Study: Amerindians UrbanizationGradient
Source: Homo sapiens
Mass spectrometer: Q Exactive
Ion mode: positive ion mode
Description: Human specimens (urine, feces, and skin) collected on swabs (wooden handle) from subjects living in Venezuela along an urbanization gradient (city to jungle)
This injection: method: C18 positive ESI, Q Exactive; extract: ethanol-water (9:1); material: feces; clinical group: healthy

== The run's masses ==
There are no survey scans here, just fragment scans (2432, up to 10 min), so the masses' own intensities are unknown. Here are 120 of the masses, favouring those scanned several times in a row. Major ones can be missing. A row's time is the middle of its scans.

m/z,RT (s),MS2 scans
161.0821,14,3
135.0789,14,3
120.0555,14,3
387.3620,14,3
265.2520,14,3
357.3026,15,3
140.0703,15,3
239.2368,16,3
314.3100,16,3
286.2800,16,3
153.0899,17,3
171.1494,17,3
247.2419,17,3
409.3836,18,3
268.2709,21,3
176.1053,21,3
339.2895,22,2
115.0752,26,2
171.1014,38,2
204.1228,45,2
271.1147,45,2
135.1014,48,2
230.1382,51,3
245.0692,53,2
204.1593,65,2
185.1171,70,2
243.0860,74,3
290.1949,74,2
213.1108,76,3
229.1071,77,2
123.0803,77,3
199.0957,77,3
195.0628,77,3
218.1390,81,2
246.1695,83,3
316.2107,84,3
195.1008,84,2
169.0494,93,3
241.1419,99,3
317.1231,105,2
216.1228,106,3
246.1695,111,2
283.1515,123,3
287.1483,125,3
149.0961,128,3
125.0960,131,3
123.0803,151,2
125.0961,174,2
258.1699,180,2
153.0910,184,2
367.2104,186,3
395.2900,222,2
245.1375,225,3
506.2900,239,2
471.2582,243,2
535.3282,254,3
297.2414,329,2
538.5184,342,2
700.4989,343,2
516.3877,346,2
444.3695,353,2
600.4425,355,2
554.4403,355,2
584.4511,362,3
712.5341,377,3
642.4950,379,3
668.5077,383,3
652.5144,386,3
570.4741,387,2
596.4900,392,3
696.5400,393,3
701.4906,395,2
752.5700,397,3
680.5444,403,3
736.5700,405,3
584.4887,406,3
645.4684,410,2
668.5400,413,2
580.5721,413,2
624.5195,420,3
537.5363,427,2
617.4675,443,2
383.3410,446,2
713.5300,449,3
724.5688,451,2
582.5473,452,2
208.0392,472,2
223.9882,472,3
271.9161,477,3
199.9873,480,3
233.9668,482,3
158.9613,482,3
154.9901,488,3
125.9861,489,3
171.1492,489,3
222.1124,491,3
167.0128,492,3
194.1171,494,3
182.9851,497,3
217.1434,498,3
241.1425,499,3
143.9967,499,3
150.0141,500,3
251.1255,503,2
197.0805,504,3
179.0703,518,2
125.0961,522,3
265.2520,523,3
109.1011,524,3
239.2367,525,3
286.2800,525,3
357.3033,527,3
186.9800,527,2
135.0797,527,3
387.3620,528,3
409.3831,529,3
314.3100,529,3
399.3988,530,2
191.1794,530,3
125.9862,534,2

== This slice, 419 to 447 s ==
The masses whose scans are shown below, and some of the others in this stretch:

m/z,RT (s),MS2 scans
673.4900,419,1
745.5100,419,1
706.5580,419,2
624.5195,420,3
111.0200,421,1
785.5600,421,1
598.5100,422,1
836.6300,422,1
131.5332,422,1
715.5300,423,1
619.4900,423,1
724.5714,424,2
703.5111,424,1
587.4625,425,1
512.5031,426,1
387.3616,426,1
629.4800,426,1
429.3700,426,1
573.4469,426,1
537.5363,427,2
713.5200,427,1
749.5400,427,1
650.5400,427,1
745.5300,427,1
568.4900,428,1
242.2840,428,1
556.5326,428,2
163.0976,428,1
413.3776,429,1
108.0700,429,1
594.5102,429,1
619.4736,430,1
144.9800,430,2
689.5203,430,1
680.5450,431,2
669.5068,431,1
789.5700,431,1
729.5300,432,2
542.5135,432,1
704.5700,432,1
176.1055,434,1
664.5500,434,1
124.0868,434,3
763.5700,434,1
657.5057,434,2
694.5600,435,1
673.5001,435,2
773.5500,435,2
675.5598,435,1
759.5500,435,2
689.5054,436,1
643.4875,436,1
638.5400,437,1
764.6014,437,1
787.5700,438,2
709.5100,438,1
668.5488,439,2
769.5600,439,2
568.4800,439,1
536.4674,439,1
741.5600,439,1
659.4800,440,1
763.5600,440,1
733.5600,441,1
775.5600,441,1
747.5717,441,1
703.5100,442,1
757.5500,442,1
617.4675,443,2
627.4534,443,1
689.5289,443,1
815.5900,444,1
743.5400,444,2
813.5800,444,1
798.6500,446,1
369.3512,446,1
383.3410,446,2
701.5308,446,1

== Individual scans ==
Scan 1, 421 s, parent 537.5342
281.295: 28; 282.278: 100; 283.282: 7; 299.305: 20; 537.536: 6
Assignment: [M+H]+ of C34H68N2O2; a weak lead is N-[2-(hexadecanoylamino)ethyl]hexadecanamide, CCCCCCCCCCCCCCCC(=O)NCCNC(=O)CCCCCCCCCCCCCCC or something close to it. Estimated probability 0.68.
Peak assignments: 281.295 C18H37N2+; 282.278 C18H36NO+; 299.305 C18H39N2O+; 537.536 C34H69N2O2+ (precursor)

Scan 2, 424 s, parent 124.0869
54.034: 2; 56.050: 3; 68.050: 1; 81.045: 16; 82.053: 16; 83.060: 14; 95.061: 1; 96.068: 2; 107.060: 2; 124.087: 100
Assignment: Ion formula C6H10N3+; adduct and structure open. Estimated probability 1.00.
Peak assignments: 54.034 C3H4N+ loss of C3H6N2; 56.050 C3H6N+ loss of C3H4N2; 68.050 C4H6N+ loss of C2H4N2; 81.045 C4H5N2+ loss of C2H5N; 83.060 C4H7N2+ loss of C2H3N; 95.061 C5H7N2+ loss of CH3N; 107.060 C6H7N2+ loss of NH3; 124.087 C6H10N3+ (precursor)

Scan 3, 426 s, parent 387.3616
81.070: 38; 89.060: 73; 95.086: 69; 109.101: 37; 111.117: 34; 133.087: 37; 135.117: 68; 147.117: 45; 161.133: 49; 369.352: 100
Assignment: Likely formula C27H46O ([M+H]+, ion C27H47O+). Estimated probability 0.95.
Peak assignments: 81.070 C6H9+; 95.086 C7H11+; 109.101 C8H13+; 111.117 C8H15+; 147.117 C11H15+; 161.133 C12H17+; 369.352 C27H45+ loss of H2O

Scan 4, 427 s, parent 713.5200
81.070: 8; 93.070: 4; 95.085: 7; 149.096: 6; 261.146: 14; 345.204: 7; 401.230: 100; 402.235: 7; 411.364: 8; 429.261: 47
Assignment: Low-mass fragments fit 95.085 C7H11+, 81.070 C6H9+. Candidate ion formulas, none certain: C39H74N2O7P+ 0.09. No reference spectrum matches.

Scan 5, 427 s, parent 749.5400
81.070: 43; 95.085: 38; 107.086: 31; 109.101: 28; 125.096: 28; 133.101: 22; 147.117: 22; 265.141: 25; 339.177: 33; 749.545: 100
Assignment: Low-mass fragments fit 147.117 C11H15+, 109.101 C8H13+, 107.086 C8H11+, 95.085 C7H11+, 81.070 C6H9+. No confident formula. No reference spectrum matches.

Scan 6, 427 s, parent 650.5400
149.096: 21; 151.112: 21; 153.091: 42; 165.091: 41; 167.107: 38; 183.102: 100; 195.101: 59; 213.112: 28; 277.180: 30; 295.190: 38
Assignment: No confident formula. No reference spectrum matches.

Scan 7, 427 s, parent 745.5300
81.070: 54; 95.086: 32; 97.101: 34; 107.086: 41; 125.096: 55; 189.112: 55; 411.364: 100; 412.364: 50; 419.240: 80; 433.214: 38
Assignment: Low-mass fragments fit 107.086 C8H11+, 97.101 C7H13+, 95.086 C7H11+, 81.070 C6H9+. No confident formula. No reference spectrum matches.

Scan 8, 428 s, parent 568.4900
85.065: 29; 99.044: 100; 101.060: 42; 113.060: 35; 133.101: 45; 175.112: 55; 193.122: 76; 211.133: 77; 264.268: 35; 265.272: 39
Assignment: [M+H]+ of C34H65NO5; a weak lead is CC(C)CCCCCCCCCCCC(=O)OC(CCCCCCCCCCCC(C)C)CC(=O)NCC(=O)O or something close to it. Estimated probability 0.50. Class: Carboxylic acids and derivatives. A better scan would help confirm this.
Possible structures for C34H65NO5 [M+H]+ (probability): CC(C)CCCCCCCCCCCC(=O)OC(CCCCCCCCCCCC(C)C)CC(=O)NCC(=O)O 39%; something else 61%
Peak assignments: 85.065 C5H9O+; 99.044 C5H7O2+; 101.060 C5H9O2+; 113.060 C6H9O2+; 175.112 C12H15O+; 193.122 C12H17O2+; 211.133 C12H19O3+; 264.268 C18H34N+

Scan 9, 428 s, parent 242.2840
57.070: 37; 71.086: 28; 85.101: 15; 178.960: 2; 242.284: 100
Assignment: Ion formula C16H36N+; adduct and structure open. Estimated probability 1.00. Class: Organonitrogen compounds.
Peak assignments: 57.070 C4H9+; 71.086 C5H11+; 85.101 C6H13+; 242.284 C16H36N+ (precursor)

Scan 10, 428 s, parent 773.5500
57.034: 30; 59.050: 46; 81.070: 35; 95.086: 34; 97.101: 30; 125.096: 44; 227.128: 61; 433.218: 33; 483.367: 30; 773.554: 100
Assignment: Low-mass fragments fit 97.101 C7H13+, 95.086 C7H11+, 81.070 C6H9+, 59.050 C3H7O+, 57.034 C3H5O+. No confident formula. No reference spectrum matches.

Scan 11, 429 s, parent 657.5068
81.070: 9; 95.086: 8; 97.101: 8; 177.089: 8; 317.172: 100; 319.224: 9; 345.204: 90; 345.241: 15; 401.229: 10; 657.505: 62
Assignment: Ion formula probably C39H70NaO6+.
Peak assignments: 81.070 C6H9+; 95.086 C7H11+; 97.101 C7H13+; 177.089 C9H14NaO2+; 317.172 C17H26NaO4+; 319.224 C18H32NaO3+; 401.229 C22H34NaO5+; 657.505 C39H70NaO6+ (precursor)

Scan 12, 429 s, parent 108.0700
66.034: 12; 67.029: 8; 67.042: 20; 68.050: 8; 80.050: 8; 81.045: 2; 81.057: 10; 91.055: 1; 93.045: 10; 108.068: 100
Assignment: Low-mass fragments fit 93.045 C5H5N2+, 81.045 C4H5N2+, 80.050 C5H6N+, 68.050 C4H6N+, 67.029 C3H3N2+, 66.034 C4H4N+. No confident formula. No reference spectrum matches.

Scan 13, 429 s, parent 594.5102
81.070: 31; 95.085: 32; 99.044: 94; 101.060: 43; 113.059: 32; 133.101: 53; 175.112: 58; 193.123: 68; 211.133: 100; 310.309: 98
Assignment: Ion formula probably C36H68NO5+. A better scan would help confirm this. Estimated probability 0.63.
Peak assignments: 81.070 C6H9+; 95.085 C7H11+; 99.044 C5H7O2+; 101.060 C5H9O2+; 113.059 C6H9O2+; 175.112 C12H15O+; 193.123 C12H17O2+; 211.133 C12H19O3+; 310.309 C20H40NO+

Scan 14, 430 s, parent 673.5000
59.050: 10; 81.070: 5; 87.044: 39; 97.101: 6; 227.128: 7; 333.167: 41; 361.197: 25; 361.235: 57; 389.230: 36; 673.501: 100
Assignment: Low-mass fragments fit 97.101 C7H13+, 87.044 C4H7O2+, 81.070 C6H9+, 59.050 C3H7O+. No confident formula. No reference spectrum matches.

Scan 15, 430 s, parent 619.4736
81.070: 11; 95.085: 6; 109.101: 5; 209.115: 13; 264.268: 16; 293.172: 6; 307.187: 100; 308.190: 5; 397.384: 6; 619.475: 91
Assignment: Low-mass fragments fit 95.085 C7H11+, 81.070 C6H9+. No confident formula. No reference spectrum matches.

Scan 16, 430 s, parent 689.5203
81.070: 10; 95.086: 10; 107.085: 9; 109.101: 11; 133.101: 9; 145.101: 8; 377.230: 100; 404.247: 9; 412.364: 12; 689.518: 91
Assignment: Low-mass fragments fit 145.101 C11H13+, 109.101 C8H13+, 107.085 C8H11+, 95.086 C7H11+, 81.070 C6H9+. No confident formula. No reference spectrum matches.

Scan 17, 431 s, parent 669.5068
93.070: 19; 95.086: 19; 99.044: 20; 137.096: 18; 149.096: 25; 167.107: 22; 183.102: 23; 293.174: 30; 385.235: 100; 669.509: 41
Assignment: Low-mass fragments fit 95.086 C7H11+, 93.070 C7H9+. Candidate ion formulas, none certain: C42H69O6+ 0.37. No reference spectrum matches.

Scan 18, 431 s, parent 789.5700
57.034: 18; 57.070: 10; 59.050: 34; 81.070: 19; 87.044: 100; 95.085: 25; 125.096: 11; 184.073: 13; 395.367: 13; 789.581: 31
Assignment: Low-mass fragments fit 95.085 C7H11+, 87.044 C4H7O2+, 81.070 C6H9+, 59.050 C3H7O+, 57.070 C4H9+, 57.034 C3H5O+. No confident formula. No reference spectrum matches.

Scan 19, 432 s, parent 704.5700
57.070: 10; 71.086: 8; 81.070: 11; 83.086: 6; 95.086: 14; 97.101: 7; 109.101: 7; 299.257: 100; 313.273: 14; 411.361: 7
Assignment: Low-mass fragments fit 109.101 C8H13+, 97.101 C7H13+, 95.086 C7H11+, 83.086 C6H11+, 81.070 C6H9+, 71.086 C5H11+, 57.070 C4H9+. Candidate ion formulas, none certain: C39H78NO9+ 0.19. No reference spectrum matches.

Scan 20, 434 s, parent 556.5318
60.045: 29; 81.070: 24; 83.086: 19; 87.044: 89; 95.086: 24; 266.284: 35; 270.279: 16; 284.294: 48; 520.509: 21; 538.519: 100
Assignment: Likely formula C34H69NO4 ([M+H]+, ion C34H70NO4+). Estimated probability 0.99.
Peak assignments: 60.045 C2H6NO+; 81.070 C6H9+; 83.086 C6H11+; 87.044 C4H7O2+; 95.086 C7H11+; 266.284 C18H36N+; 270.279 C17H36NO+; 284.294 C18H38NO+; 520.509 C34H66NO2+ loss of 2 H2O; 538.519 C34H68NO3+ loss of H2O

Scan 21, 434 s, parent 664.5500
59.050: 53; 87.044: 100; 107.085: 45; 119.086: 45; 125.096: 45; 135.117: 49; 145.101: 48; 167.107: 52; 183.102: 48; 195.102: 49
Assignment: Ion formula probably C40H74NO6+. This ion alone may not settle the call. Estimated probability 0.77.
Peak assignments: 59.050 C3H7O+; 87.044 C4H7O2+; 107.085 C8H11+; 119.086 C9H11+; 145.101 C11H13+; 167.107 C10H15O2+; 183.102 C10H15O3+; 195.102 C11H15O3+

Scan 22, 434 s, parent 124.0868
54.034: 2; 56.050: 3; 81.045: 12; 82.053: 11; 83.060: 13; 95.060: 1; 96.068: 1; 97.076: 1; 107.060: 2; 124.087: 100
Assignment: Ion formula C6H10N3+; adduct and structure open. Estimated probability 1.00.
Peak assignments: 54.034 C3H4N+ loss of C3H6N2; 56.050 C3H6N+ loss of C3H4N2; 81.045 C4H5N2+ loss of C2H5N; 83.060 C4H7N2+ loss of C2H3N; 95.060 C5H7N2+ loss of CH3N; 97.076 C5H9N2+ loss of HCN; 107.060 C6H7N2+ loss of NH3; 124.087 C6H10N3+ (precursor)

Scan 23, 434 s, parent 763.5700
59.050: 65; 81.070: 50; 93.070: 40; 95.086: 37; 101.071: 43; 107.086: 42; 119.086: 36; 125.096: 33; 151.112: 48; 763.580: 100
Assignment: Low-mass fragments fit 119.086 C9H11+, 107.086 C8H11+, 101.071 C4H9N2O+, 95.086 C7H11+, 93.070 C7H9+, 81.070 C6H9+, 59.050 C3H7O+. No confident formula. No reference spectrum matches.

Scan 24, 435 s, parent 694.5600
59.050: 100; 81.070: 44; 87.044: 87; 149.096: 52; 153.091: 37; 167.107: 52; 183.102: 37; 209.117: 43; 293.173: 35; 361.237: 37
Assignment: Ion formula probably C39H77NNaO7+. This ion alone may not settle the call. Estimated probability 0.58.
Peak assignments: 59.050 C3H7O+; 81.070 C6H9+; 87.044 C4H7O2+; 153.091 C9H13O2+; 167.107 C10H15O2+; 183.102 C10H15O3+; 209.117 C12H17O3+; 361.237 C22H33O4+

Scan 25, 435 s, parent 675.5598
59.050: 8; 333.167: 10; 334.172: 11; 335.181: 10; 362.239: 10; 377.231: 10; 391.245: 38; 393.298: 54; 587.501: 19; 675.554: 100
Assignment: Low-mass fragments fit 59.050 C3H7O+. No confident formula. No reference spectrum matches.

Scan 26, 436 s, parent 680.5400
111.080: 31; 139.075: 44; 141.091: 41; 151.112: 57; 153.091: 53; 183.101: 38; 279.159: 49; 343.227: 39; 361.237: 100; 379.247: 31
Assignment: Candidate ion formulas, none certain: C35H74N3O9+ 0.28. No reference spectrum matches.

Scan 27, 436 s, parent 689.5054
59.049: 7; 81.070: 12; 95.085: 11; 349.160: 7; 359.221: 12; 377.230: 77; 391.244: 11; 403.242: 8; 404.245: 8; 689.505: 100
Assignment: Low-mass fragments fit 95.085 C7H11+, 81.070 C6H9+, 59.049 C3H7O+. No confident formula. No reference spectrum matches.

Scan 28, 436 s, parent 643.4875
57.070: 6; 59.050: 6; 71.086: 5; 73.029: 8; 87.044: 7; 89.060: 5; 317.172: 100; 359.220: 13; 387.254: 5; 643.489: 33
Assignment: Low-mass fragments fit 89.060 C4H9O2+, 87.044 C4H7O2+, 73.029 C3H5O2+, 59.050 C3H7O+, 57.070 C4H9+. Candidate ion formulas, none certain: C35H67N2O8+ 0.26. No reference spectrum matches.

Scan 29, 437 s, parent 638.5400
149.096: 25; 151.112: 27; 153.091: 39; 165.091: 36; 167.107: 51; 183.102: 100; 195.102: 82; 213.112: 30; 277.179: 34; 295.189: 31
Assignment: No confident formula. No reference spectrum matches.

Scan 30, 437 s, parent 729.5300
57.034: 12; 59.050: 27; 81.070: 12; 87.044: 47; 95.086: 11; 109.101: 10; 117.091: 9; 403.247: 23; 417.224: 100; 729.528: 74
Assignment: Low-mass fragments fit 109.101 C8H13+, 95.086 C7H11+, 87.044 C4H7O2+, 81.070 C6H9+, 59.050 C3H7O+, 57.034 C3H5O+. No confident formula. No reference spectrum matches.

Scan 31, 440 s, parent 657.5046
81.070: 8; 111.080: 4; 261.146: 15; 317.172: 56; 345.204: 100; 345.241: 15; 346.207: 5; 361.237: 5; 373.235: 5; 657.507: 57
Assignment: Low-mass fragments fit 81.070 C6H9+. Candidate ion formulas, none certain: C36H69N2O8+ 0.23. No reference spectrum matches.

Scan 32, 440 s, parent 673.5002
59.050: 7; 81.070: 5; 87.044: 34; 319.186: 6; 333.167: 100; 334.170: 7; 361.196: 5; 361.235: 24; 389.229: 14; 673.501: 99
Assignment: Low-mass fragments fit 87.044 C4H7O2+, 81.070 C6H9+, 59.050 C3H7O+. Candidate ion formulas, none certain: C39H70NaO7+ 0.13. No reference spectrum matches.

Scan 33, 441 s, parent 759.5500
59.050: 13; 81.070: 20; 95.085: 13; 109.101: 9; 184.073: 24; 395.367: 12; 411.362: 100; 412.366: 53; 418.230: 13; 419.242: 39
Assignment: Low-mass fragments fit 109.101 C8H13+, 95.085 C7H11+, 81.070 C6H9+, 59.050 C3H7O+. No confident formula. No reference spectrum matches.

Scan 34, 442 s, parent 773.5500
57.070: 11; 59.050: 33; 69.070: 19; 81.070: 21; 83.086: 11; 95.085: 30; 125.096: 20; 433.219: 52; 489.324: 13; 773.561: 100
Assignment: Low-mass fragments fit 95.085 C7H11+, 83.086 C6H11+, 81.070 C6H9+, 69.070 C5H9+, 59.050 C3H7O+, 57.070 C4H9+. No confident formula. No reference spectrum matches.

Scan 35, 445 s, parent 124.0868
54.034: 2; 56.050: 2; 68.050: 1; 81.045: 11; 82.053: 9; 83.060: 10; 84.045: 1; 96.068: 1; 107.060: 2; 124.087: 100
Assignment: Ion formula C6H10N3+; adduct and structure open. Estimated probability 1.00.
Peak assignments: 54.034 C3H4N+ loss of C3H6N2; 56.050 C3H6N+ loss of C3H4N2; 68.050 C4H6N+ loss of C2H4N2; 81.045 C4H5N2+ loss of C2H5N; 83.060 C4H7N2+ loss of C2H3N; 107.060 C6H7N2+ loss of NH3; 124.087 C6H10N3+ (precursor)

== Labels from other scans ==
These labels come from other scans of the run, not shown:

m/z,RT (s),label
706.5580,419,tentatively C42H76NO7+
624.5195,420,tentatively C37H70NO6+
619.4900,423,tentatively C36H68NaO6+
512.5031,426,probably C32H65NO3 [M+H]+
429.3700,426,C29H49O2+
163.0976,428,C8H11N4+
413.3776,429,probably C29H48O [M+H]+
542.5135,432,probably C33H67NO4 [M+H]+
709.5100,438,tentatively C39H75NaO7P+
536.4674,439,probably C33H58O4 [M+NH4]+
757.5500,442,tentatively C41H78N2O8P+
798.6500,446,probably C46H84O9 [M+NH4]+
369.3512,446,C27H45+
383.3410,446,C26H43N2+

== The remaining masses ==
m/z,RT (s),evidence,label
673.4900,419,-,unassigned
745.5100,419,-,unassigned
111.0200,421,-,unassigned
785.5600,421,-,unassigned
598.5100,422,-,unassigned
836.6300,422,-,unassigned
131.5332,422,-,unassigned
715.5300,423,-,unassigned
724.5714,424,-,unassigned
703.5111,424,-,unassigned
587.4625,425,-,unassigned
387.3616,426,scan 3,probably C27H46O [M+H]+
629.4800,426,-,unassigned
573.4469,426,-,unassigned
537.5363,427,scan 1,"tentatively N-[2-(hexadecanoylamino)ethyl]hexadecanamide or an isomer, C34H68N2O2 [M+H]+, usually a lab contaminant"
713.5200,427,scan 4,unassigned
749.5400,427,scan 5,unassigned
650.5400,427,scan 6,unassigned
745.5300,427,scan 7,unassigned
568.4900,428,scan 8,"tentatively CC(C)CCCCCCCCCCCC(=O)OC(CCCCCCCCCCCC(C)C)CC(=O)NCC(=O)O or an isomer, C34H65NO5 [M+H]+"
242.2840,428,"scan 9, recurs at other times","C16H36N+ (perhaps background, or a peak's tail)"
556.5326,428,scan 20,probably C34H69NO4 [M+H]+
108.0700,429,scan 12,unassigned
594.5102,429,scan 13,tentatively C36H68NO5+
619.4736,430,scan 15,unassigned
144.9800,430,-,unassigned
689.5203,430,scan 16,unassigned
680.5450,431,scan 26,unassigned
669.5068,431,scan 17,unassigned
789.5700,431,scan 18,unassigned
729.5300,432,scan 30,unassigned
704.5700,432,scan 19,unassigned
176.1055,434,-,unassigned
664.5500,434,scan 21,tentatively C40H74NO6+
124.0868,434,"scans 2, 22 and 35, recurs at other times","C6H10N3+ (perhaps background, or a peak's tail)"
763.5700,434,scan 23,unassigned
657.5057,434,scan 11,tentatively C39H70NaO6+
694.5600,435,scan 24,tentatively C39H77NNaO7+
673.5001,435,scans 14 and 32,unassigned
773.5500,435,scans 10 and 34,unassigned
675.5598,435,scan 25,unassigned
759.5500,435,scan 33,unassigned
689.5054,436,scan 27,unassigned
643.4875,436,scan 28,unassigned
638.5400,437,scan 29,unassigned
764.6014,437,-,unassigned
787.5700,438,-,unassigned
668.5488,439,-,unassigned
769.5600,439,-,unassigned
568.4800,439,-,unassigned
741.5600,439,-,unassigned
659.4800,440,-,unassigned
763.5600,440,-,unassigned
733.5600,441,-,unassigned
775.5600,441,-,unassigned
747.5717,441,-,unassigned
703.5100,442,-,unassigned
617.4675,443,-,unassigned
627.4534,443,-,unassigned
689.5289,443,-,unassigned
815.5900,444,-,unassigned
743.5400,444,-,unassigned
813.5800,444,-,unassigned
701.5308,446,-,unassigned